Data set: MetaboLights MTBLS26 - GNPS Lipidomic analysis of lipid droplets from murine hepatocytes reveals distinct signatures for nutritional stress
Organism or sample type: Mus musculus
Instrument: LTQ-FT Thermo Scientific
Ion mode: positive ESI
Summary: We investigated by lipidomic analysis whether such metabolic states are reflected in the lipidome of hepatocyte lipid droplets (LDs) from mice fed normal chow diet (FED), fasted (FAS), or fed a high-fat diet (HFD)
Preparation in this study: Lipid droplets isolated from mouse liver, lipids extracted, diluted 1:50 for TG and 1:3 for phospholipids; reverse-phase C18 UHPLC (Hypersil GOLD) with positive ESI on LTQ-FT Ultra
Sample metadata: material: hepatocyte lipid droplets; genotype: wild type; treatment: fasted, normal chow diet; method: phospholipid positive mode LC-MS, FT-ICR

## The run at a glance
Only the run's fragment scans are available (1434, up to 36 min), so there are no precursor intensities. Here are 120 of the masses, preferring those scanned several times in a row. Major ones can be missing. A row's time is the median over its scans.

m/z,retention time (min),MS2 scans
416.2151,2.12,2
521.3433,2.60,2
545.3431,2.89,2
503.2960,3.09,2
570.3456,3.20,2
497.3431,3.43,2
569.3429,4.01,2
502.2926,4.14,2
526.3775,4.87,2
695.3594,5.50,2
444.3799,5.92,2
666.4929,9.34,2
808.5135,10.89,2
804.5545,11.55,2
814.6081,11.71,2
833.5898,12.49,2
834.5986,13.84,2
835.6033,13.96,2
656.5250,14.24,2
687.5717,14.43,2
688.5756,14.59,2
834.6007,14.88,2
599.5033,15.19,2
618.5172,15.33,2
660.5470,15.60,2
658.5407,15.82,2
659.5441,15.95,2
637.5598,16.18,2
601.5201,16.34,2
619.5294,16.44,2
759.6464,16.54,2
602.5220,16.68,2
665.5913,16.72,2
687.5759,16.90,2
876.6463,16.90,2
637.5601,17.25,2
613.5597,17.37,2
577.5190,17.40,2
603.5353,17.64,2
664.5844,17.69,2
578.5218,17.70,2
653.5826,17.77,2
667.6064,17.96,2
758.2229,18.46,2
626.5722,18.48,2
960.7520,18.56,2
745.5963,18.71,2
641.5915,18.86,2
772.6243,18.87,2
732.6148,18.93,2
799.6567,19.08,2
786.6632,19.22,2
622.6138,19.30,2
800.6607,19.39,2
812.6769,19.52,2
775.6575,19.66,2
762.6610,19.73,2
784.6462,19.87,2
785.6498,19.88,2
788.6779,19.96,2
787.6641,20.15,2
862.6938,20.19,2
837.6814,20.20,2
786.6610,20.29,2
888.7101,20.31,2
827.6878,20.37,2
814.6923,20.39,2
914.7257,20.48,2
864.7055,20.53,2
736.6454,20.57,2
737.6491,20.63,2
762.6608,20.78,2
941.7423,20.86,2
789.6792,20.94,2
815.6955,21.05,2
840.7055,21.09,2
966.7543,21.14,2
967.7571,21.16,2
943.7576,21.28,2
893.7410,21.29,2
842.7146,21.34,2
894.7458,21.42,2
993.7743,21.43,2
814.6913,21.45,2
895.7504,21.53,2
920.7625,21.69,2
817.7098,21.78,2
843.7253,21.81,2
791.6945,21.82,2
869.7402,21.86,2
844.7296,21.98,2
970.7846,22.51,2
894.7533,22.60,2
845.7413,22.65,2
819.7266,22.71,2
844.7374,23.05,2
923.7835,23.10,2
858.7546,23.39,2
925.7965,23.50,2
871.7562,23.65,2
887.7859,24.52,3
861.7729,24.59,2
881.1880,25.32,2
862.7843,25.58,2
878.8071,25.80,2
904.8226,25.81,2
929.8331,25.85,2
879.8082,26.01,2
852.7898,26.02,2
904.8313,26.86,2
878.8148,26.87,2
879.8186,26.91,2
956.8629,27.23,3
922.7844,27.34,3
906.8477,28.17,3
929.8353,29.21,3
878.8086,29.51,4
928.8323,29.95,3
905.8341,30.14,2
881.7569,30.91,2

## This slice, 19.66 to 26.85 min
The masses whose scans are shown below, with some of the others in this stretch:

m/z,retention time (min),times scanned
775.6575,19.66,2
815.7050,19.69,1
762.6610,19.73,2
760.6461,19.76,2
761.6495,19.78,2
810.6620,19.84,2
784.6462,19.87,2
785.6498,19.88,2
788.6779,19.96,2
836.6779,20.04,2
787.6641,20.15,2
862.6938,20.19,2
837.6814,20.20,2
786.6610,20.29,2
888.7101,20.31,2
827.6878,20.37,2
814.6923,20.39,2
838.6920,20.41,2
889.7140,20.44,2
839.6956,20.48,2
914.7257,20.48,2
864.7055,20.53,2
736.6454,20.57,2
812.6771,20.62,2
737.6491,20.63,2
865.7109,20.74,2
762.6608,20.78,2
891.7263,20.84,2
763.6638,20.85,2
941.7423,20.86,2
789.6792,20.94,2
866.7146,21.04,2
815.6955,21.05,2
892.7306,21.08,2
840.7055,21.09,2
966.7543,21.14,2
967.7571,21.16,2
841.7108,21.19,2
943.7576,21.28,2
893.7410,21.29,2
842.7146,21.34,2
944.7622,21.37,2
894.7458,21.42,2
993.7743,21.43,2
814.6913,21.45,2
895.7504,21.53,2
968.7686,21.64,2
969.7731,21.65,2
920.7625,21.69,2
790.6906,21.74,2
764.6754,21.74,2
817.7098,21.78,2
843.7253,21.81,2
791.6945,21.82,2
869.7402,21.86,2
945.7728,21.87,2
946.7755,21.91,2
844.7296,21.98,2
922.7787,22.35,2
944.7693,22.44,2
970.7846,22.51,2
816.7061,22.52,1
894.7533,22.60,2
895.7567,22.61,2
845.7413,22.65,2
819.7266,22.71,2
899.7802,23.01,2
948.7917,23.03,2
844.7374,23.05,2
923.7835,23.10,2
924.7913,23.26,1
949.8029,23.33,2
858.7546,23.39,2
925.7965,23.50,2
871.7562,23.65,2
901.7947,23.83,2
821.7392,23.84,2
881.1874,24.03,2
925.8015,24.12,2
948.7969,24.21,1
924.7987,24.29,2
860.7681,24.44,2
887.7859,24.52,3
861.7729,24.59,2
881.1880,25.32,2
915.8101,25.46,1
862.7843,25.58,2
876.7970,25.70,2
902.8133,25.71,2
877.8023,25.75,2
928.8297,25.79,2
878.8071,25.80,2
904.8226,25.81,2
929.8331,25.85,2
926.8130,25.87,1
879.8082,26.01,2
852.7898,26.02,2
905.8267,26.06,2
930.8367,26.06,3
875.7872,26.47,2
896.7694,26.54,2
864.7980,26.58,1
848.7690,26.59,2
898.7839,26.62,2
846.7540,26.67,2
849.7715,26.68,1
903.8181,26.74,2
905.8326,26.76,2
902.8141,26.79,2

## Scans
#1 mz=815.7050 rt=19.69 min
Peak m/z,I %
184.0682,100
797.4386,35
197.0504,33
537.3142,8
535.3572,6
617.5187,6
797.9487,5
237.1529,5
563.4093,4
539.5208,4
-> Ion formula probably C47H96N2O6P+.

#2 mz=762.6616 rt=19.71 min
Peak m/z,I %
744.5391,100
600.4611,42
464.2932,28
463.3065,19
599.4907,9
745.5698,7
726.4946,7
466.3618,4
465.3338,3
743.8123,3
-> Ion formula probably C47H88NO6+. This scan alone may not settle the call. Much of the strong signal is not assigned to this ion.

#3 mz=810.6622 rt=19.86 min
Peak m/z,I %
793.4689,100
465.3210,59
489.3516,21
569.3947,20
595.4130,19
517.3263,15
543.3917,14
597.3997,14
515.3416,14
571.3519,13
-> Ion formula probably C49H89NNaO6+. Another ion of the same compound would help confirm this. Much of the strong signal is not assigned to this ion.

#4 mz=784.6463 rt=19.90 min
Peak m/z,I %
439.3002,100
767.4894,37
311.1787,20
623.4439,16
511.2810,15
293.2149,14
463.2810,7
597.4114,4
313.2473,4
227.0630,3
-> Ion formula probably C47H87NNaO6+. Another ion of the same compound would help confirm this. (p = 0.58).
Peak assignments:
m/z 439.3002 C23H44NaO6+

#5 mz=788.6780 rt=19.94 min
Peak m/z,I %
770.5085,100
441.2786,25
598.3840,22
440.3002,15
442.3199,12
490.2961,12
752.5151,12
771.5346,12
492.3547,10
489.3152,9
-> Ion formula probably C49H90NO6+. Much of the strong signal is not assigned to this ion.

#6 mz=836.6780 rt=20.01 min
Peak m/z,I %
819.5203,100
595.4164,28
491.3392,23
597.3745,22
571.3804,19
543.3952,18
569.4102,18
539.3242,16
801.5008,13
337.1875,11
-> Ion formula probably C51H91NNaO6+. Another ion of the same compound would help confirm this.

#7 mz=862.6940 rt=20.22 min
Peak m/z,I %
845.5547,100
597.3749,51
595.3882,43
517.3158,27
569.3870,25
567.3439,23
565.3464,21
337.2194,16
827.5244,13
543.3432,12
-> Ion formula probably C55H92NO6+. Much of the strong signal is not assigned to this ion.

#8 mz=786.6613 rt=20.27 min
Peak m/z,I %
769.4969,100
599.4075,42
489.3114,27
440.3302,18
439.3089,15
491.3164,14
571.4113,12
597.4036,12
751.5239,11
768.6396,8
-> Ion formula probably C47H89NNaO6+. Another ion of the same compound would help confirm this. Much of the strong signal is not assigned to this ion.

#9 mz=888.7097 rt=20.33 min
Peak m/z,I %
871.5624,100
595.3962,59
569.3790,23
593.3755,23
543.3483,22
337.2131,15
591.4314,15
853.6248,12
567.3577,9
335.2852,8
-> Ion formula probably C57H94NO6+. (p = 0.57).
Peak assignments:
m/z 337.2131 C23H29O2+
m/z 569.3790 C35H53O6+
m/z 595.3962 C37H55O6+

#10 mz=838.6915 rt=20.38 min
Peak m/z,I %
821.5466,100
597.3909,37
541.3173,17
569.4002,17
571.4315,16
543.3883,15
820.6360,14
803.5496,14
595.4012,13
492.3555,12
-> Ion formula probably C53H92NO6+. Much of the strong signal is not assigned to this ion.

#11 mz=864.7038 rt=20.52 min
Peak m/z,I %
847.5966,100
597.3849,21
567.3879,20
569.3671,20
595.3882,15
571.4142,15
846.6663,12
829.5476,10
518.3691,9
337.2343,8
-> Ion formula probably C53H95NNaO6+. Another ion of the same compound would help confirm this. Much of the strong signal is not assigned to this ion.

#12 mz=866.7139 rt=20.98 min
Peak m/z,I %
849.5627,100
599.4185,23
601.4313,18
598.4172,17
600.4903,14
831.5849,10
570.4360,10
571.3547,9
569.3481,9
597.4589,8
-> Ion formula probably C53H97NNaO6+. Another ion of the same compound would help confirm this. Much of the strong signal is not assigned to this ion.

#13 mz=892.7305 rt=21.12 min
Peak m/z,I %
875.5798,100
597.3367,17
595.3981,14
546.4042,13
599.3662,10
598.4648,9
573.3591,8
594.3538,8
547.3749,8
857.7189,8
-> Ion formula probably C57H98NO6+. This scan alone may not settle the call. Much of the strong signal is not assigned to this ion.

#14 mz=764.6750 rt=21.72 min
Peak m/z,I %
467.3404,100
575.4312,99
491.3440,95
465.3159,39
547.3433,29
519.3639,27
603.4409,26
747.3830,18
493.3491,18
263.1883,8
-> Ion formula probably C47H90NO6+.

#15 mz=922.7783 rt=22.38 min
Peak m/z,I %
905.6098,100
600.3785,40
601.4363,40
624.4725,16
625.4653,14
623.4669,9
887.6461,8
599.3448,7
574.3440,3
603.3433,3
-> Ion formula probably C59H102NO6+. What was isolated is the M+2 isotope of that ion.

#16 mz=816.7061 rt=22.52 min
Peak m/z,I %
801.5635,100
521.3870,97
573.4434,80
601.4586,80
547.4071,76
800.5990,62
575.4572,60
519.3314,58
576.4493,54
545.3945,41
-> Ion formula probably C51H94NO6+. Much of the strong signal is not assigned to this ion.

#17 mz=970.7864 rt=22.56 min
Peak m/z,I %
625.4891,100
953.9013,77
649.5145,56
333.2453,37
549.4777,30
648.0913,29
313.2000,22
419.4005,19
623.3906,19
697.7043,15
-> Ion formula probably C63H104NO6+. (p = 0.77).
Peak assignments:
m/z 313.2000 C17H29O5+
m/z 649.5145 C43H69O4+
m/z 697.7043 C45H93O4+

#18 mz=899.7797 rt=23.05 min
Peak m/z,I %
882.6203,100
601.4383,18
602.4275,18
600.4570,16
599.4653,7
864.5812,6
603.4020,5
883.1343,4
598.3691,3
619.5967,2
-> Ion formula probably C57H104NO6+. What was isolated is the M+1 isotope of that ion.

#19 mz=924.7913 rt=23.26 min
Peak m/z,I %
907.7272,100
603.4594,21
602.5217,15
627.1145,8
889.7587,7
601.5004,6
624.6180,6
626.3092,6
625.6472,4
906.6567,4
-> Ion formula probably C59H104NO6+. What was isolated is the M+2 isotope of that ion.

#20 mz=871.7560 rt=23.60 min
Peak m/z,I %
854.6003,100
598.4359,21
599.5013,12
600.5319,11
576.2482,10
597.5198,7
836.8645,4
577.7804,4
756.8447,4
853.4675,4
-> Ion formula probably C55H100NO6+. What was isolated is the M+1 isotope of that ion.

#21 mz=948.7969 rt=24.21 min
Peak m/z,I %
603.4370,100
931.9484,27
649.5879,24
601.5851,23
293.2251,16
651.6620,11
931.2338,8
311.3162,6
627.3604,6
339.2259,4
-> Ion formula probably C61H106NO6+. This scan alone may not settle the call. Much of the strong signal is not assigned to this ion.

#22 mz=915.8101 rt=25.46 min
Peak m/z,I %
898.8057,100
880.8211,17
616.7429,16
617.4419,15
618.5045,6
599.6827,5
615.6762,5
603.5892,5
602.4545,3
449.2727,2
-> Ion formula probably C57H107N2O6+. Another ion of the same compound would help confirm this. (p = 0.73).
Peak assignments:
m/z 615.6762 C44H87+
m/z 618.5045 C38H68NO5+

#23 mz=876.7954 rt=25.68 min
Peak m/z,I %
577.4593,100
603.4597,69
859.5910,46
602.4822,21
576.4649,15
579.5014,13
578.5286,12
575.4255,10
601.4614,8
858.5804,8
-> Ion formula probably C55H106NO6+. This scan alone may not settle the call. Much of the strong signal is not assigned to this ion.

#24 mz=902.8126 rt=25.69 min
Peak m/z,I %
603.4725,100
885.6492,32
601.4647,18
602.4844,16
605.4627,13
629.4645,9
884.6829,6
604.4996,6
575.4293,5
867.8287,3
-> Ion formula probably C57H108NO6+. This scan alone may not settle the call. Much of the strong signal is not assigned to this ion.

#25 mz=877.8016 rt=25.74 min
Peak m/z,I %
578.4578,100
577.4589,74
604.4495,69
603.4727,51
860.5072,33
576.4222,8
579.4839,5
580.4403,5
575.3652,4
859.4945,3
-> Ion formula probably C55H106NO6+. What was isolated is the M+1 isotope of that ion.

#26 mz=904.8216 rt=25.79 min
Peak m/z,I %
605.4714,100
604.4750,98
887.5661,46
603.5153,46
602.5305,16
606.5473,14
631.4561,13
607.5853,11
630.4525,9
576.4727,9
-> Ion formula probably C57H108NO6+. What was isolated is the M+2 isotope of that ion.

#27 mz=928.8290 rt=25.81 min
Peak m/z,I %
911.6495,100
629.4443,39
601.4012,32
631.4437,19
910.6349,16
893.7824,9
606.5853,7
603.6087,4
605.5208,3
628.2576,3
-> Ion formula probably C59H110NO6+. This scan alone may not settle the call. Much of the strong signal is not assigned to this ion.

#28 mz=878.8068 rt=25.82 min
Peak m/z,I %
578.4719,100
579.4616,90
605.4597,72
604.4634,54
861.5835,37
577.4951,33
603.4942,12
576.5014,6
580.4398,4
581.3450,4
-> Ion formula probably C55H106NO6+. What was isolated is the M+2 isotope of that ion.

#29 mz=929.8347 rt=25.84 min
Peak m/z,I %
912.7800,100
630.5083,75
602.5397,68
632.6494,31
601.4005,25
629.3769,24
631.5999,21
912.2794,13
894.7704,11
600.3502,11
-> Ion formula probably C59H110NO6+. What was isolated is the M+1 isotope of that ion. (p = 0.73)

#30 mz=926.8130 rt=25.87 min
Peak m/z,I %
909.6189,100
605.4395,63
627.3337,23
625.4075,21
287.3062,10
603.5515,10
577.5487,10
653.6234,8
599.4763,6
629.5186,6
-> Ion formula probably C57H109NNaO6+. Another ion of the same compound would help confirm this. Much of the strong signal is not assigned to this ion.

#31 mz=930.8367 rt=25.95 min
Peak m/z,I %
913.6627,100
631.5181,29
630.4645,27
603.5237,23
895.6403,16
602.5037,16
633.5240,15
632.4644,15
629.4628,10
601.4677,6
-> Ion formula probably C59H110NO6+. What was isolated is the M+2 isotope of that ion.

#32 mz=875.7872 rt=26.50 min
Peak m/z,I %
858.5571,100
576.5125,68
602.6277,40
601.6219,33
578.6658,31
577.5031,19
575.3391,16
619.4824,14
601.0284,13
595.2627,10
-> Ion formula probably C55H104NO6+. What was isolated is the M+1 isotope of that ion.

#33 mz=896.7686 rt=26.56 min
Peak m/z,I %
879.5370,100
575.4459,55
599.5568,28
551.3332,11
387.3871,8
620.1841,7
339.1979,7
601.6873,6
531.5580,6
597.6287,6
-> Ion formula probably C57H102NO6+. Much of the strong signal is not assigned to this ion.

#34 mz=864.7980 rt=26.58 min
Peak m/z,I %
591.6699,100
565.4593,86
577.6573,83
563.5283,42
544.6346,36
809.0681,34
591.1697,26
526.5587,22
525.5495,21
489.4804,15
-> Ion formula probably C54H106NO6+. This scan alone may not settle the call. (p = 0.73).
Peak assignments:
m/z 526.5587 C34H72NO2+

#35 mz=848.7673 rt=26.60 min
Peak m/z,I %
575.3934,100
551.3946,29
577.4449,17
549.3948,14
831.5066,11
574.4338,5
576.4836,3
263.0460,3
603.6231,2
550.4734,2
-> Ion formula probably C53H102NO6+. Much of the strong signal is not assigned to this ion.

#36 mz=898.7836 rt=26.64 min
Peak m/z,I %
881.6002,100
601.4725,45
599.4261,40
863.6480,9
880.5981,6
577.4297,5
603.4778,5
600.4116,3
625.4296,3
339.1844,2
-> Ion formula probably C55H105NNaO6+. Another ion of the same compound would help confirm this. Much of the strong signal is not assigned to this ion.

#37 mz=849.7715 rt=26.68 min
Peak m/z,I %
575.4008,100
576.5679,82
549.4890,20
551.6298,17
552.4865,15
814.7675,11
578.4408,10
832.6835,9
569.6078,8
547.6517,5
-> Ion formula probably C53H102NO6+. What was isolated is the M+1 isotope of that ion.

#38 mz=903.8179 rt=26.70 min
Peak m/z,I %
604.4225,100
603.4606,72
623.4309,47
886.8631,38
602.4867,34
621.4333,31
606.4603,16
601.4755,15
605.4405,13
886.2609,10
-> Ion formula probably C57H108NO6+. What was isolated is the M+1 isotope of that ion.

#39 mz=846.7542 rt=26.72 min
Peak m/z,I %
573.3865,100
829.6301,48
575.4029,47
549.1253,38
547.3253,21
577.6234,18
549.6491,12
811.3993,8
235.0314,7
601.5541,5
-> Ion formula probably C53H100NO6+. This scan alone may not settle the call. Much of the strong signal is not assigned to this ion.

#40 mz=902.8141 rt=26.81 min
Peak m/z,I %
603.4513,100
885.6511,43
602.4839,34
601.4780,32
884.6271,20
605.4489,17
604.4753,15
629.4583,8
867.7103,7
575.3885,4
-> Ion formula probably C57H108NO6+. Much of the strong signal is not assigned to this ion.

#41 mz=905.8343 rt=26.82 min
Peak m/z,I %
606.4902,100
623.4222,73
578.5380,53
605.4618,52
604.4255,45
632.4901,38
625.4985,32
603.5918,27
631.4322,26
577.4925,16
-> Ion formula probably C57H110NO6+. What was isolated is the M+1 isotope of that ion.

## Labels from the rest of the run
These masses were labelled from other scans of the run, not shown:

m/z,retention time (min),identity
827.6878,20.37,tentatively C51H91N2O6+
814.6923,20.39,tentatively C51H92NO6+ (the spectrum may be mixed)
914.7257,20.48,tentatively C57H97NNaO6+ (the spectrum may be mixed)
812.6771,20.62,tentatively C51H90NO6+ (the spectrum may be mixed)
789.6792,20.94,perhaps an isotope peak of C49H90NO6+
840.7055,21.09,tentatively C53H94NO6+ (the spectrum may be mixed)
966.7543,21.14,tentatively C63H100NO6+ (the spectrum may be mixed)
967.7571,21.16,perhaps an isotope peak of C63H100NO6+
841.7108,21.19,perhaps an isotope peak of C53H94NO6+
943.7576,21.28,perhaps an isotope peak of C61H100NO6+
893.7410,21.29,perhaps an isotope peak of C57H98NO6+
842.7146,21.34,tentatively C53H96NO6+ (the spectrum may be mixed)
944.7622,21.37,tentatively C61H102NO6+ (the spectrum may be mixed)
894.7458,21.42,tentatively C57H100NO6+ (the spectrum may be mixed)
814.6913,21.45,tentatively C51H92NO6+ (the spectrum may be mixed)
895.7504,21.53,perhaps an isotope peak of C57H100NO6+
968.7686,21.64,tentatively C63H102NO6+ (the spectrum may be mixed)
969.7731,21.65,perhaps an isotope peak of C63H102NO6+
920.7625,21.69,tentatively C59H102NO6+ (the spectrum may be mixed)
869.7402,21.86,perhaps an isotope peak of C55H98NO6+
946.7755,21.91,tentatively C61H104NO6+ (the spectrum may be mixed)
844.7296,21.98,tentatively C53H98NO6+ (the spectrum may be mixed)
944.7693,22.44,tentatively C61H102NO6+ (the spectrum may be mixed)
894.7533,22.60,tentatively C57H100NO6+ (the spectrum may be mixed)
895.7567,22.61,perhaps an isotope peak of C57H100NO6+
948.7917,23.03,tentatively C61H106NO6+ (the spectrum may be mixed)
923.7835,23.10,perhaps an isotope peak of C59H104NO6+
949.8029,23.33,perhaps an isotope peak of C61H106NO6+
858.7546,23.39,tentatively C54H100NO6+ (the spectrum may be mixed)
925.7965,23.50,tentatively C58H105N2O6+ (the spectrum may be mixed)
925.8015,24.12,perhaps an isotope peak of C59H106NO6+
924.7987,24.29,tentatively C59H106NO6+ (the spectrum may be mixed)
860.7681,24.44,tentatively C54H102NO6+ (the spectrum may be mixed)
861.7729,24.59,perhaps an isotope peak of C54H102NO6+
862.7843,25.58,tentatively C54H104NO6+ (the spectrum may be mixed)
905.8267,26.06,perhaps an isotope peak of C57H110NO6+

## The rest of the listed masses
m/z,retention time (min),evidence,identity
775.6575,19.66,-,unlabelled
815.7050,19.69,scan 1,tentatively C47H96N2O6P+
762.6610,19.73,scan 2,tentatively C47H88NO6+ (the spectrum may be mixed)
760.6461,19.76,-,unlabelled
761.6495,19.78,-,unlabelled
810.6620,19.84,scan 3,tentatively C49H89NNaO6+ (the spectrum may be mixed)
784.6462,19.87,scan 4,tentatively C47H87NNaO6+
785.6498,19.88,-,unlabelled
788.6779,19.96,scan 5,tentatively C49H90NO6+ (the spectrum may be mixed)
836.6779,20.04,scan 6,tentatively C51H91NNaO6+
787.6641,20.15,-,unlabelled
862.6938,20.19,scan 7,tentatively C55H92NO6+ (the spectrum may be mixed)
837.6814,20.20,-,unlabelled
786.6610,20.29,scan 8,tentatively C47H89NNaO6+ (the spectrum may be mixed)
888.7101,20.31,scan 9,tentatively C57H94NO6+
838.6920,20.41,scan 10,tentatively C53H92NO6+ (the spectrum may be mixed)
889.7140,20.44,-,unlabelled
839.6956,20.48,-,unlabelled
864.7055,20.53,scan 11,tentatively C53H95NNaO6+ (the spectrum may be mixed)
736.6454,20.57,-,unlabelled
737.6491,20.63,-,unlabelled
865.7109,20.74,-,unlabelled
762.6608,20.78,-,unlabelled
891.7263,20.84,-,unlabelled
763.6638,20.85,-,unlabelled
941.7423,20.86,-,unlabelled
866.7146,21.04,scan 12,tentatively C53H97NNaO6+ (the spectrum may be mixed)
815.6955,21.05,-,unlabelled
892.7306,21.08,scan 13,tentatively C57H98NO6+ (the spectrum may be mixed)
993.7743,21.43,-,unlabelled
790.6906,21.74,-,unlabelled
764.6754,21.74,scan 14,tentatively C47H90NO6+
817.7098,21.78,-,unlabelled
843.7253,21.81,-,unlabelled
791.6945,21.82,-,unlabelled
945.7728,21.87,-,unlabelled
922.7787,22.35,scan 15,perhaps an isotope peak of C59H102NO6+
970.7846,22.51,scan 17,tentatively C63H104NO6+
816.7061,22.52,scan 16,tentatively C51H94NO6+ (the spectrum may be mixed)
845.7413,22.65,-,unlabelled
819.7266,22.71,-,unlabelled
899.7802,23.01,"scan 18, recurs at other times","perhaps an isotope peak of C57H104NO6+ (perhaps background, or a peak's tail)"
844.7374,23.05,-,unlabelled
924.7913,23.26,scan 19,perhaps an isotope peak of C59H104NO6+
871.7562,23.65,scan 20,perhaps an isotope peak of C55H100NO6+
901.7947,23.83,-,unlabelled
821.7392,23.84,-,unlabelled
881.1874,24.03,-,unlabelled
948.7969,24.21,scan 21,tentatively C61H106NO6+ (the spectrum may be mixed)
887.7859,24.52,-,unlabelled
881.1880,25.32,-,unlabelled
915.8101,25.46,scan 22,tentatively C57H107N2O6+
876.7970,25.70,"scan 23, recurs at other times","tentatively C55H106NO6+ (the spectrum may be mixed) (perhaps background, or a peak's tail)"
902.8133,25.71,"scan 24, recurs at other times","tentatively C57H108NO6+ (the spectrum may be mixed) (perhaps background, or a peak's tail)"
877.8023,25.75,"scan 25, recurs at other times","perhaps an isotope peak of C55H106NO6+ (perhaps background, or a peak's tail)"
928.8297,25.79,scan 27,tentatively C59H110NO6+ (the spectrum may be mixed)
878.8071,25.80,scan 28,perhaps an isotope peak of C55H106NO6+
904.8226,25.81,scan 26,perhaps an isotope peak of C57H108NO6+
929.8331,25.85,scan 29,perhaps an isotope peak of C59H110NO6+
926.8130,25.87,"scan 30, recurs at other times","tentatively C57H109NNaO6+ (the spectrum may be mixed) (perhaps background, or a peak's tail)"
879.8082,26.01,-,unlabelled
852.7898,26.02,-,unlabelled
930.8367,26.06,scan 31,perhaps an isotope peak of C59H110NO6+
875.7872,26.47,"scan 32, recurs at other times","perhaps an isotope peak of C55H104NO6+ (perhaps background, or a peak's tail)"
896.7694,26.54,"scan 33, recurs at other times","tentatively C57H102NO6+ (the spectrum may be mixed) (perhaps background, or a peak's tail)"
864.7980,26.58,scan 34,tentatively C54H106NO6+
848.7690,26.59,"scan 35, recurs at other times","tentatively C53H102NO6+ (the spectrum may be mixed) (perhaps background, or a peak's tail)"
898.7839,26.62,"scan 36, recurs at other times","tentatively C55H105NNaO6+ (the spectrum may be mixed) (perhaps background, or a peak's tail)"
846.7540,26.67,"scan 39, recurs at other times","tentatively C53H100NO6+ (the spectrum may be mixed) (perhaps background, or a peak's tail)"
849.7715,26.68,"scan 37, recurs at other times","perhaps an isotope peak of C53H102NO6+ (perhaps background, or a peak's tail)"
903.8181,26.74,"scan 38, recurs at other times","perhaps an isotope peak of C57H108NO6+ (perhaps background, or a peak's tail)"
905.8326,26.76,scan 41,perhaps an isotope peak of C57H110NO6+
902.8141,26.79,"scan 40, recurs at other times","tentatively C57H108NO6+ (the spectrum may be mixed) (perhaps background, or a peak's tail)"